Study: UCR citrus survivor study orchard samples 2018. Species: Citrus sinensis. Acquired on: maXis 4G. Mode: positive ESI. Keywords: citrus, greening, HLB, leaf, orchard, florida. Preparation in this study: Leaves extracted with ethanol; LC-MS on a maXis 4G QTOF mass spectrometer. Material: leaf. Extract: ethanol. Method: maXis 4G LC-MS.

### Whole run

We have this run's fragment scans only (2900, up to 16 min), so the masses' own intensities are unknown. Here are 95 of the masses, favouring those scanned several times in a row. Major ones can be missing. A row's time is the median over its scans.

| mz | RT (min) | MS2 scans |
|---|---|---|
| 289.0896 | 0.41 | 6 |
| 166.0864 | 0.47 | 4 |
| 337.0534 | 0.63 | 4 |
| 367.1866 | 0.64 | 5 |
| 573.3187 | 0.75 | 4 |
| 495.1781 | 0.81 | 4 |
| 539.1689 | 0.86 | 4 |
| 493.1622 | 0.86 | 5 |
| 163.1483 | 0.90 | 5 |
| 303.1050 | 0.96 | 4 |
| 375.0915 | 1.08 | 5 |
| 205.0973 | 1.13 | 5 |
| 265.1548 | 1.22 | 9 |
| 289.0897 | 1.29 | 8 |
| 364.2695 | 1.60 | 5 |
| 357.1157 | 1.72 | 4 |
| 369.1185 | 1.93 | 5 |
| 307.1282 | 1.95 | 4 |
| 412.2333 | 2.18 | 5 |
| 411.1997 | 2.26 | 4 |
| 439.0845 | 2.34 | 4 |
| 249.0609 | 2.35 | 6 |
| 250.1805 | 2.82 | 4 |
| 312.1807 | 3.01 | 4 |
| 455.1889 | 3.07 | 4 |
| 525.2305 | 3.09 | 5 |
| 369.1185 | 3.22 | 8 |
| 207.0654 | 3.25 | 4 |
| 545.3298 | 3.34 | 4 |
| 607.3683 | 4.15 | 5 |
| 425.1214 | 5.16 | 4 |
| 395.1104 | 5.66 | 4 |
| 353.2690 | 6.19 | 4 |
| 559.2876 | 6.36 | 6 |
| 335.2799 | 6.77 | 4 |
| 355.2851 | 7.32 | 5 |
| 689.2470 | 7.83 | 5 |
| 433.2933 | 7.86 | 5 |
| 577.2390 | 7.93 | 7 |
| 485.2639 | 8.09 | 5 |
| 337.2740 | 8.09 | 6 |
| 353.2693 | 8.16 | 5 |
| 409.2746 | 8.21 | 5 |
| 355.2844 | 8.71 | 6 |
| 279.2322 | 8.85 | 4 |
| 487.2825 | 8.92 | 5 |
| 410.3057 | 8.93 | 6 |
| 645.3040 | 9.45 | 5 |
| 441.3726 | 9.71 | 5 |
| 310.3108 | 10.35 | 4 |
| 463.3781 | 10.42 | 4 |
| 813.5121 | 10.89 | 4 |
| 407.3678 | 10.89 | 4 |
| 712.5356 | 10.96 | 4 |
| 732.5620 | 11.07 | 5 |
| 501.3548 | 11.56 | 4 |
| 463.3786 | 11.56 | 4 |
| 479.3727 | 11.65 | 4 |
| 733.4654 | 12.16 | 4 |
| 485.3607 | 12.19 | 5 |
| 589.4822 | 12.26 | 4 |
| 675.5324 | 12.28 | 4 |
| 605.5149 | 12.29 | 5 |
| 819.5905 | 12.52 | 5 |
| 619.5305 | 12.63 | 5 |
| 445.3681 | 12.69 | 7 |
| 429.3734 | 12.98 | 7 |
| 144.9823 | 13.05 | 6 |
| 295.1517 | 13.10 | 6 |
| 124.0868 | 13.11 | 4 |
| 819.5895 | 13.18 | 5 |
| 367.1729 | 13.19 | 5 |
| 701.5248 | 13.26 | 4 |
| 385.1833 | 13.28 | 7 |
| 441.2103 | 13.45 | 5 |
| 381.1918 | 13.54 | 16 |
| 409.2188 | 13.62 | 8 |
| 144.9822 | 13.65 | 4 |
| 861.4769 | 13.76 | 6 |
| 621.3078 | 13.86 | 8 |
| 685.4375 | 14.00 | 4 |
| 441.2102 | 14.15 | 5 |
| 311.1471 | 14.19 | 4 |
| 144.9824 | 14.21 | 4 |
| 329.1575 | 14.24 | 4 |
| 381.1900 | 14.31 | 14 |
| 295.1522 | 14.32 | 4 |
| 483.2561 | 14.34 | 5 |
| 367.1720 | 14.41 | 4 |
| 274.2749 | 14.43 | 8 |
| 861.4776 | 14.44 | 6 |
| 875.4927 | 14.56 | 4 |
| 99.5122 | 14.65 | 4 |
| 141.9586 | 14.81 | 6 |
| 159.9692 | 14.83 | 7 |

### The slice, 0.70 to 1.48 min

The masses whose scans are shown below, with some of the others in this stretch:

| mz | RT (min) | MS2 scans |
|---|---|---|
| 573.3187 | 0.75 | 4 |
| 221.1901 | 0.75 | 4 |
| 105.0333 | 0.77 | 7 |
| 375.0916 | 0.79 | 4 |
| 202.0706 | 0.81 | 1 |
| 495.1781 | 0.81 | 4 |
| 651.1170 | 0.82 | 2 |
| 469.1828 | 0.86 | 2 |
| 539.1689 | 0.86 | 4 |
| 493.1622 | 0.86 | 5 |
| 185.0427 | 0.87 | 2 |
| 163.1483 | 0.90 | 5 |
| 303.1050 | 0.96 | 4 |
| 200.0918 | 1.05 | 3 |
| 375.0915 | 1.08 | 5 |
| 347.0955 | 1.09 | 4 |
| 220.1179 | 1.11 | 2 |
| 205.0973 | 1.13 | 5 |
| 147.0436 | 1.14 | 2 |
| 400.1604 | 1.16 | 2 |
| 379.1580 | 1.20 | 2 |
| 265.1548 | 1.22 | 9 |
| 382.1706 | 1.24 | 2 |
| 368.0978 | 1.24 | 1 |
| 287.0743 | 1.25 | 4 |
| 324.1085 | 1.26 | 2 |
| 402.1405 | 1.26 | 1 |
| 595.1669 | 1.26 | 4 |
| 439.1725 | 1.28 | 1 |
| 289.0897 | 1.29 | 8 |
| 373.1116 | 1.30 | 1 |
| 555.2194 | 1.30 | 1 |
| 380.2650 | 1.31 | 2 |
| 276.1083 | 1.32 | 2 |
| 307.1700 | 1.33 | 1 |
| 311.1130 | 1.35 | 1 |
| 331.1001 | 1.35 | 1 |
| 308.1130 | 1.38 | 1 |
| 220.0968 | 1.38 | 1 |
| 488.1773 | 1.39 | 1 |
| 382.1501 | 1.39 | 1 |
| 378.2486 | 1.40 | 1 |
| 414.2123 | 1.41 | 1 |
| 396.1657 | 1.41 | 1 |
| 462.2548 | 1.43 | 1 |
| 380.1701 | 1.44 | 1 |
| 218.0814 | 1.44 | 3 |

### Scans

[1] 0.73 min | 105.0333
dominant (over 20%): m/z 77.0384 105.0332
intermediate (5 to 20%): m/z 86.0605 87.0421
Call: The ion is C7H5O+. This scan alone may not settle the call.

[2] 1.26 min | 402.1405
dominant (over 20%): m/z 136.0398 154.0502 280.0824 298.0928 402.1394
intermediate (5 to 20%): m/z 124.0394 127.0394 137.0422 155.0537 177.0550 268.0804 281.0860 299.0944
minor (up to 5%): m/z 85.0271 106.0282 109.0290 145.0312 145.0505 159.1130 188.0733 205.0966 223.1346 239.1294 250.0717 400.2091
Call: Ion C17H24NO10+, likely [M+H]+ of C17H23NO10; structure open.
Fragment ions: m/z 402.1394 C17H24NO10+ precursor | m/z 298.0928 C13H16NO7+ | m/z 280.0824 C13H14NO6+ | m/z 268.0804 C12H14NO6+ | m/z 177.0550 C10H9O3+ | m/z 154.0502 C7H8NO3+ | m/z 136.0398 C7H6NO2+ | m/z 127.0394 C6H7O3+ | m/z 124.0394 C6H6NO2+
Ranked candidates for C17H23NO10 [M+H]+: CC(C)(OC1OC(COC(=O)c2cc(N)ccc2O)C(O)C(O)C1O)C(=O)O (in silico) (16%) | CC(CC(=O)O)OC1OC(COC(=O)c2cc(N)ccc2O)C(O)C(O)C1O (in silico) (3%) | not listed (81%)

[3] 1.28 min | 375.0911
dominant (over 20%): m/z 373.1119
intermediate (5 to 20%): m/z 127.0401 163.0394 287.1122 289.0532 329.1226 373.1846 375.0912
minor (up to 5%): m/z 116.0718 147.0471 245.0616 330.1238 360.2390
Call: Best ion formula, uncertain: C13H20NaO11+. This scan alone may not settle the call. Some main peaks are unassigned, so the spectrum may be mixed.

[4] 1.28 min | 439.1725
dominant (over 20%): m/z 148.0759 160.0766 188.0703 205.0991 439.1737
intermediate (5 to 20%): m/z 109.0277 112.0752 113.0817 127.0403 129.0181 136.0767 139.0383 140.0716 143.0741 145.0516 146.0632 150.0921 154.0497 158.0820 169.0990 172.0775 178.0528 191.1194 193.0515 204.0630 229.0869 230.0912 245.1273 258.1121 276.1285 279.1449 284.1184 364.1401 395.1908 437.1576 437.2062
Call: Ion C20H27N2O9+, likely [M+H]+ of C20H26N2O9; structure open. This scan alone may not settle the call.
Fragment ions: m/z 439.1737 C20H27N2O9+ precursor | m/z 364.1401 C18H22NO7+ (C2H5NO2 lost) | m/z 279.1449 C12H23O7+ | m/z 258.1121 C15H16NO3+ | m/z 245.1273 C14H17N2O2+ | m/z 229.0869 C14H13O3+ | m/z 193.0515 C13H7NO+• | m/z 188.0703 C11H10NO2+ | m/z 160.0766 C10H10NO+ | m/z 158.0820 C7H12NO3+ | m/z 154.0497 C7H8NO3+ | m/z 150.0921 C9H12NO+ | m/z 148.0759 C9H10NO+ | m/z 139.0383 C7H7O3+ | m/z 136.0767 C8H10NO+ | m/z 129.0181 C5H5O4+ | m/z 112.0752 C6H10NO+ | m/z 109.0277 C6H5O2+

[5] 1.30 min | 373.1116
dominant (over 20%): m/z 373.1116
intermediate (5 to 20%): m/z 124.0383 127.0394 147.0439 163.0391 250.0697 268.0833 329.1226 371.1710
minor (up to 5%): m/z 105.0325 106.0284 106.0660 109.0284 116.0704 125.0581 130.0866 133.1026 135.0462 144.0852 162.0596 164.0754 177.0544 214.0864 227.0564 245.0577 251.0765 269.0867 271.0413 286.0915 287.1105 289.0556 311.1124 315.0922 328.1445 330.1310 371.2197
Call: Best ion formula, uncertain: C14H22NaO10+. This scan alone may not settle the call.

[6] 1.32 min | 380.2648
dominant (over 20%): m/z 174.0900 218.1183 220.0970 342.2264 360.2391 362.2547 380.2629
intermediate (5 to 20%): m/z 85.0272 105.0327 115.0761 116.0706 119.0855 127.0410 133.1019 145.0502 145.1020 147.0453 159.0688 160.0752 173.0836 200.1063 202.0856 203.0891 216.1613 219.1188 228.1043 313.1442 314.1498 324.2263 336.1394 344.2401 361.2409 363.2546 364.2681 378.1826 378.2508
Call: Neutral losses: H2O to 362.2547. By mass alone: 145.1020 C11H13+, 133.1019 C10H13+, 119.0855 C9H11+, 116.0706 C5H10NO2+, 115.0761 C6H11O2+.

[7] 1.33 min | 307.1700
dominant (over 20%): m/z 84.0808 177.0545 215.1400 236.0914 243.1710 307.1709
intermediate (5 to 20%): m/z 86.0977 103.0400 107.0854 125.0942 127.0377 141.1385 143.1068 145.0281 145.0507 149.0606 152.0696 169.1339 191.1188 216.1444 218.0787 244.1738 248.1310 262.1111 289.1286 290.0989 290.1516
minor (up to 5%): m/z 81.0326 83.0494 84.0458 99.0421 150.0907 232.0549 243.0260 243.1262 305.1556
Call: Neutral losses: C2H7N to 262.1111. By mass alone: 169.1339 C9H17N2O+, 143.1068 C8H15O2+, 141.1385 C8H17N2+, 107.0854 C8H11+, 84.0808 C5H10N+, 83.0494 C5H7O+. Often a marker: 84.0808 (lysine or pipecolate immonium); isomers are possible.

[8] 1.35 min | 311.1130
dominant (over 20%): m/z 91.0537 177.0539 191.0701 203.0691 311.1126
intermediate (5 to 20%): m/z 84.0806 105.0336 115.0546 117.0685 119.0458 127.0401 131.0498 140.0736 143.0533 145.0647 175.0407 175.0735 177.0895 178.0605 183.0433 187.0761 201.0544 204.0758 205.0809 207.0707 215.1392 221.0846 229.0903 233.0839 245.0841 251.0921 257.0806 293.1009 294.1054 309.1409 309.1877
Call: Best ion formula, uncertain: C15H19O7+.
Fragment ions: m/z 311.1126 C15H19O7+ precursor | m/z 293.1009 C15H17O6+ (H2O lost) | m/z 257.0806 C15H13O4+ (3 H2O lost) | m/z 251.0921 C13H15O5+ (C2H4O2 lost) | m/z 201.0544 C12H9O3+ | m/z 191.0701 C11H11O3+ | m/z 187.0761 C12H11O2+ | m/z 183.0433 C12H7O2+ | m/z 177.0539 C10H9O3+ | m/z 145.0647 C10H9O+ | m/z 131.0498 C9H7O+ | m/z 115.0546 C9H7+ | m/z 105.0336 C7H5O+ | m/z 91.0537 C7H7+
Ranked candidates for C15H18O7 [M+H]+: COCC12C3C4OC1(CC(C)=O)C2(C(=O)OC)C43C(=O)OC (29%) | not listed (71%)

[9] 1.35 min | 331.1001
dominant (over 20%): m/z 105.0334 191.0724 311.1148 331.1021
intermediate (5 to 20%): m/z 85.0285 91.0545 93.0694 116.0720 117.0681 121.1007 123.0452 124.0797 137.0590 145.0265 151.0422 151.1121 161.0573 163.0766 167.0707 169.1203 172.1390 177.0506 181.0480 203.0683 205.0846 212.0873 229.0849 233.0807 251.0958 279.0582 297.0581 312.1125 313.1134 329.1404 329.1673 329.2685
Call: By mass alone: 151.1121 C10H15O+, 121.1007 C9H13+, 93.0694 C7H9+, 91.0545 C7H7+, 85.0285 C4H5O2+. Often a marker: 91.0545 (benzyl or tropylium); isomers are possible.

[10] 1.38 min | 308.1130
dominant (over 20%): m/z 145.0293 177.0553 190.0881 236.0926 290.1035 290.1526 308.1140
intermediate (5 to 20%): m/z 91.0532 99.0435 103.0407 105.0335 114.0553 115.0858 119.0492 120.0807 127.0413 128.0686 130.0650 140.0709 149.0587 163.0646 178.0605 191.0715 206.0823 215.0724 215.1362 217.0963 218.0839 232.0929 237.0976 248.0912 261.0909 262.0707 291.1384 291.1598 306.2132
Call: Best ion formula, uncertain: C15H18NO6+.
Fragment ions: m/z 308.1140 C15H18NO6+ precursor | m/z 290.1035 C15H16NO5+ (H2O lost) | m/z 262.0707 C13H12NO5+ (C2H6O lost) | m/z 248.0912 C13H14NO4+ (C2H4O2 lost) | m/z 236.0926 C12H14NO4+ (C3H4O2 lost) | m/z 177.0553 C10H9O3+ | m/z 149.0587 C9H9O2+ | m/z 145.0293 C9H5O2+ | m/z 140.0709 C7H10NO2+ | m/z 130.0650 C9H8N+ | m/z 127.0413 C9H5N+• | m/z 120.0807 C8H10N+ | m/z 119.0492 C8H7O+ | m/z 114.0553 C5H8NO2+ | m/z 105.0335 C7H5O+ | m/z 99.0435 C5H7O2+

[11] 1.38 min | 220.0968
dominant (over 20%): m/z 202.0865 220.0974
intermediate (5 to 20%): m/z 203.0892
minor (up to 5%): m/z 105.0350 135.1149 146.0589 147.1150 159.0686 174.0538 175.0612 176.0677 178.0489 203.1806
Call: The ion is C12H14NO3+. This scan alone may not settle the call.
Fragment ions: m/z 220.0974 C12H14NO3+ precursor | m/z 202.0865 C12H12NO2+ (H2O lost)

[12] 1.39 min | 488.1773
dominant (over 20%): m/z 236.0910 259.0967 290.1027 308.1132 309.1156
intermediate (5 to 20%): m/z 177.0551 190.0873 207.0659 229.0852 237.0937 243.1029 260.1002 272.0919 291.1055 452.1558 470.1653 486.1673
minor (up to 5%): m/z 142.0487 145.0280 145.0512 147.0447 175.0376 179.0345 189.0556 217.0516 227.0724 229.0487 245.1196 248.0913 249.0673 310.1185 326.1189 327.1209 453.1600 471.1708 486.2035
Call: Ion C21H30NO12+, likely [M+H]+ of C21H29NO12; structure open.
Fragment ions: m/z 470.1653 C21H28NO11+ (H2O lost) | m/z 452.1558 C21H26NO10+ (2 H2O lost) | m/z 308.1132 C15H18NO6+ | m/z 290.1027 C15H16NO5+ | m/z 259.0967 C15H15O4+ | m/z 236.0910 C12H14NO4+ | m/z 229.0852 C14H13O3+ | m/z 207.0659 C11H11O4+ | m/z 179.0345 C9H7O4+ | m/z 177.0551 C10H9O3+

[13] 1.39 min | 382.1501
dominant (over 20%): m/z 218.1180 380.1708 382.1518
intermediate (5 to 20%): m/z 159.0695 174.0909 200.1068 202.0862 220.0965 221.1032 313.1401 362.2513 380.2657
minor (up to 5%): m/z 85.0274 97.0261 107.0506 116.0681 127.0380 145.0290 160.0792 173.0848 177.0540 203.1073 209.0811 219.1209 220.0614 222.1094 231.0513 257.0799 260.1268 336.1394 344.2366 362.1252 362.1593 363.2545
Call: Neutral losses: C6H10O5 to 220.0965, C6H12O6 to 202.0862.

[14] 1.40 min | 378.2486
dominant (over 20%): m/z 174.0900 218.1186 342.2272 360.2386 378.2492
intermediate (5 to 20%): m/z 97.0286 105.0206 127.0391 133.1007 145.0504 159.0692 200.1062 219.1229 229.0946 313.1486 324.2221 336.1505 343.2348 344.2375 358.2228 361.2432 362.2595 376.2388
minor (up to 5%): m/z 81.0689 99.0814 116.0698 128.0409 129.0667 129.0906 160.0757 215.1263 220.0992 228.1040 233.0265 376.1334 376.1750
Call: [M+H]+ of C18H35NO7; a weak lead is O=C(CCCO)CCCCC(O)CCCC(O)C1NC(CO)C(O)C1O or something close to it. Likely class: Pyrrolidines.
Fragment ions: m/z 378.2492 C18H36NO7+ precursor | m/z 360.2386 C18H34NO6+ (H2O lost) | m/z 342.2272 C18H32NO5+ (2 H2O lost) | m/z 200.1062 C13H14NO+ | m/z 160.0757 C10H10NO+ | m/z 145.0504 C6H9O4+ | m/z 133.1007 C10H13+ | m/z 129.0906 C7H13O2+ | m/z 127.0391 C6H7O3+ | m/z 116.0698 C5H10NO2+ | m/z 99.0814 C6H11O+ | m/z 97.0286 C5H5O2+ | m/z 81.0689 C6H9+

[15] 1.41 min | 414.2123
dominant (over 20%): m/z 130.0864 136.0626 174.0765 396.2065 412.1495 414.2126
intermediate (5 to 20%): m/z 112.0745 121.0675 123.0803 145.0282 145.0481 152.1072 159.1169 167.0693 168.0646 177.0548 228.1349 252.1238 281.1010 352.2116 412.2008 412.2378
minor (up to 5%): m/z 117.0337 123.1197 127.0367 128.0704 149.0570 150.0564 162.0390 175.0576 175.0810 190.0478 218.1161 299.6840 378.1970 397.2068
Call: By mass alone: 159.1169 C12H15+, 152.1072 C9H14NO+, 130.0864 C6H12NO2+.

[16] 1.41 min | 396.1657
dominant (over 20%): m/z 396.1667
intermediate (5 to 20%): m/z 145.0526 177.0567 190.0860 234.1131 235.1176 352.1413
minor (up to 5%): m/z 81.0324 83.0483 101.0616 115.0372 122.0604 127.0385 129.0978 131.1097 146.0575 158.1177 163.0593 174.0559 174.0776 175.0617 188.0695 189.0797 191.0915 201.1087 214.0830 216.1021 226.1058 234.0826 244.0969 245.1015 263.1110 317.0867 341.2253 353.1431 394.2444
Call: Best ion formula, uncertain: C19H26NO8+.
Fragment ions: m/z 245.1015 C11H17O6+ | m/z 244.0969 C14H14NO3+ | m/z 234.1131 C13H16NO3+ | m/z 216.1021 C13H14NO2+ | m/z 190.0860 C11H12NO2+ | m/z 177.0567 C13H7N+• | m/z 174.0559 C10H8NO2+ | m/z 163.0593 C6H11O5+ | m/z 158.1177 C8H16NO2+ | m/z 145.0526 C9H7NO+• | m/z 127.0385 C6H7O3+ | m/z 122.0604 C7H8NO+ | m/z 83.0483 C5H7O+

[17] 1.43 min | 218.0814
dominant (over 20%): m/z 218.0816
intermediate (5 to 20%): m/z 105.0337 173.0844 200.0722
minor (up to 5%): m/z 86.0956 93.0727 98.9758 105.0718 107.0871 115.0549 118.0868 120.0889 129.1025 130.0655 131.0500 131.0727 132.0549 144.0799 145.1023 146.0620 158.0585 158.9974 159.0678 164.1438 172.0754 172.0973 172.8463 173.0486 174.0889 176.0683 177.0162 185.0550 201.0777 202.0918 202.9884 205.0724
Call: Tentatively 2-(1-methyl-4-oxoquinolin-2-yl)acetic acid, Cn1c(CC(=O)O)cc(=O)c2ccccc21 (C12H11NO3, [M+H]+).
Fragment ions: m/z 218.0816 C12H12NO3+ precursor | m/z 173.0844 C11H11NO+• | m/z 172.0754 C11H10NO+ (CH2O2 lost) | m/z 159.0678 C10H9NO+• | m/z 144.0799 C10H10N+ (C2H2O3 lost) | m/z 131.0500 C9H7O+ (C3H5NO2 lost) | m/z 130.0655 C9H8N+ (C3H4O3 lost) | m/z 115.0549 C9H7+ | m/z 105.0337 C7H5O+
Ranked candidates for C12H11NO3 [M+H]+: 2-(1-methyl-4-oxoquinolin-2-yl)acetic acid, Cn1c(CC(=O)O)cc(=O)c2ccccc21 (50%) | 2-(1-methyl-2-oxoquinolin-4-yl)acetic acid, Cn1c(=O)cc(CC(=O)O)c2ccccc21 (6%) | not listed (44%)

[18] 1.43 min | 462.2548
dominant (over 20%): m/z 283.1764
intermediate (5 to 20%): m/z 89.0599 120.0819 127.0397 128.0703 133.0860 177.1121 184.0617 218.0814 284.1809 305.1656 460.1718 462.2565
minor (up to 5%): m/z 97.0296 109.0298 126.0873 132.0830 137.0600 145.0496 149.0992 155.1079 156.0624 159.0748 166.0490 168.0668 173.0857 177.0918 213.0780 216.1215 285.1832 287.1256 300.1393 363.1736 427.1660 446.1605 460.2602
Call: Best ion formula, uncertain: C18H40NO12+.
Fragment ions: m/z 462.2565 C18H40NO12+ precursor | m/z 283.1764 C12H27O7+ | m/z 218.0814 C12H12NO3+ | m/z 177.1121 C8H17O4+ | m/z 137.0600 C8H9O2+ | m/z 133.0860 C6H13O3+ | m/z 128.0703 C6H10NO2+ | m/z 127.0397 C6H7O3+ | m/z 89.0599 C4H9O2+

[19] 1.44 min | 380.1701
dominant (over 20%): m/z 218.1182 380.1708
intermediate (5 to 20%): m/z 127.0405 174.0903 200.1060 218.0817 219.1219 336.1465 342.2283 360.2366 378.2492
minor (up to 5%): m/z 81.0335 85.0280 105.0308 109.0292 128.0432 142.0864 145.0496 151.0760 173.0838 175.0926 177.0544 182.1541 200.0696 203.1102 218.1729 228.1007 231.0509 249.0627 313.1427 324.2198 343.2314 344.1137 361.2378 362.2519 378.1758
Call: Ion C19H26NO7+, likely [M+H]+ of C19H25NO7; structure open.
Fragment ions: m/z 380.1708 C19H26NO7+ precursor | m/z 231.0509 C9H11O7+ | m/z 228.1007 C14H14NO2+ | m/z 218.1182 C13H16NO2+ | m/z 218.0817 C12H12NO3+ | m/z 200.1060 C13H14NO+ | m/z 200.0696 C12H10NO2+ | m/z 182.1541 C11H20NO+ | m/z 177.0544 C10H9O3+ | m/z 174.0903 C11H12NO+ | m/z 173.0838 C11H11NO+• | m/z 151.0760 C9H11O2+ | m/z 145.0496 C6H9O4+ | m/z 142.0864 C7H12NO2+ | m/z 109.0292 C6H5O2+ | m/z 85.0280 C4H5O2+ | m/z 81.0335 C5H5O+

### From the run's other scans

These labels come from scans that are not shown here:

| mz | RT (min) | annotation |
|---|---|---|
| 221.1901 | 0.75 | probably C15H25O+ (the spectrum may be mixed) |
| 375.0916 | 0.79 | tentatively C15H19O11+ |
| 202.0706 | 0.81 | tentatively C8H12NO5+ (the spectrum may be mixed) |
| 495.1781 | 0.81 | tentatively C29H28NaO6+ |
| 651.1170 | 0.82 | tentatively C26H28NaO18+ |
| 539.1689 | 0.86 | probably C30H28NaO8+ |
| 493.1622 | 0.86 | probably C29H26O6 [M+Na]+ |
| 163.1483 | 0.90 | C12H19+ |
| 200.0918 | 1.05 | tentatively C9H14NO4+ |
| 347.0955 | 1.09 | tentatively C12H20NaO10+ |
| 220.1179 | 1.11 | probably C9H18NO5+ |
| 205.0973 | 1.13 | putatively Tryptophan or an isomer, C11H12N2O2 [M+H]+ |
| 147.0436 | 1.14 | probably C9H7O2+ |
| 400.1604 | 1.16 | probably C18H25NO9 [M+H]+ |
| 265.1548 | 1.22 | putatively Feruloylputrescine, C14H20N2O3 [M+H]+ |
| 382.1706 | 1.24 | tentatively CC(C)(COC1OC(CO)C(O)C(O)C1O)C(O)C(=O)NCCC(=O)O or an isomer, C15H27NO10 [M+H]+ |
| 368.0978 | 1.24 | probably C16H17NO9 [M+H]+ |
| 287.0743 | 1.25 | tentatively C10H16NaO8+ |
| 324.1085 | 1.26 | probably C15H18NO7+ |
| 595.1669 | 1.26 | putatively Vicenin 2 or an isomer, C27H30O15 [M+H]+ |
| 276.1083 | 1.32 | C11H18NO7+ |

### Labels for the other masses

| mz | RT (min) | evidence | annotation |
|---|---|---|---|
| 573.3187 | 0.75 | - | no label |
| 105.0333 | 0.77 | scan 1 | probably C7H5O+ |
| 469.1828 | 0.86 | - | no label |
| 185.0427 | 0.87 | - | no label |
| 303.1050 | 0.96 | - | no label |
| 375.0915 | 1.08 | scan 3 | tentatively C13H20NaO11+ (the spectrum may be mixed) |
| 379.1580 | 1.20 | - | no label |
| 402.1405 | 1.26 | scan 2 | probably C17H23NO10 [M+H]+ |
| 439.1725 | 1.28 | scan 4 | probably C20H26N2O9 [M+H]+ |
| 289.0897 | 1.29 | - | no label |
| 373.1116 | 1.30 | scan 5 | tentatively C14H22NaO10+ |
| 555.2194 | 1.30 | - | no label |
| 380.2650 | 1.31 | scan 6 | no label |
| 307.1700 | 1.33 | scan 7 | no label |
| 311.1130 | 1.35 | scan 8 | tentatively C15H19O7+ |
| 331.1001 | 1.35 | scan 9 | no label |
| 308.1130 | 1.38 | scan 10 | tentatively C15H18NO6+ |
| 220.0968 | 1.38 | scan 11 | probably C12H14NO3+ |
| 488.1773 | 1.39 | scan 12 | probably C21H29NO12 [M+H]+ |
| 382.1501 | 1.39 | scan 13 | no label |
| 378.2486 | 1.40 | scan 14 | tentatively O=C(CCCO)CCCCC(O)CCCC(O)C1NC(CO)C(O)C1O or an isomer, C18H35NO7 [M+H]+ |
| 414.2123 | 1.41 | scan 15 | no label |
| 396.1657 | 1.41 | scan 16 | tentatively C19H26NO8+ |
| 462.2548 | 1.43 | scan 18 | tentatively C18H40NO12+ |
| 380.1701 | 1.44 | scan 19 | probably C19H25NO7 [M+H]+ |
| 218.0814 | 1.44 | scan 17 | tentatively 2-(1-methyl-4-oxoquinolin-2-yl)acetic acid, C12H11NO3 [M+H]+ |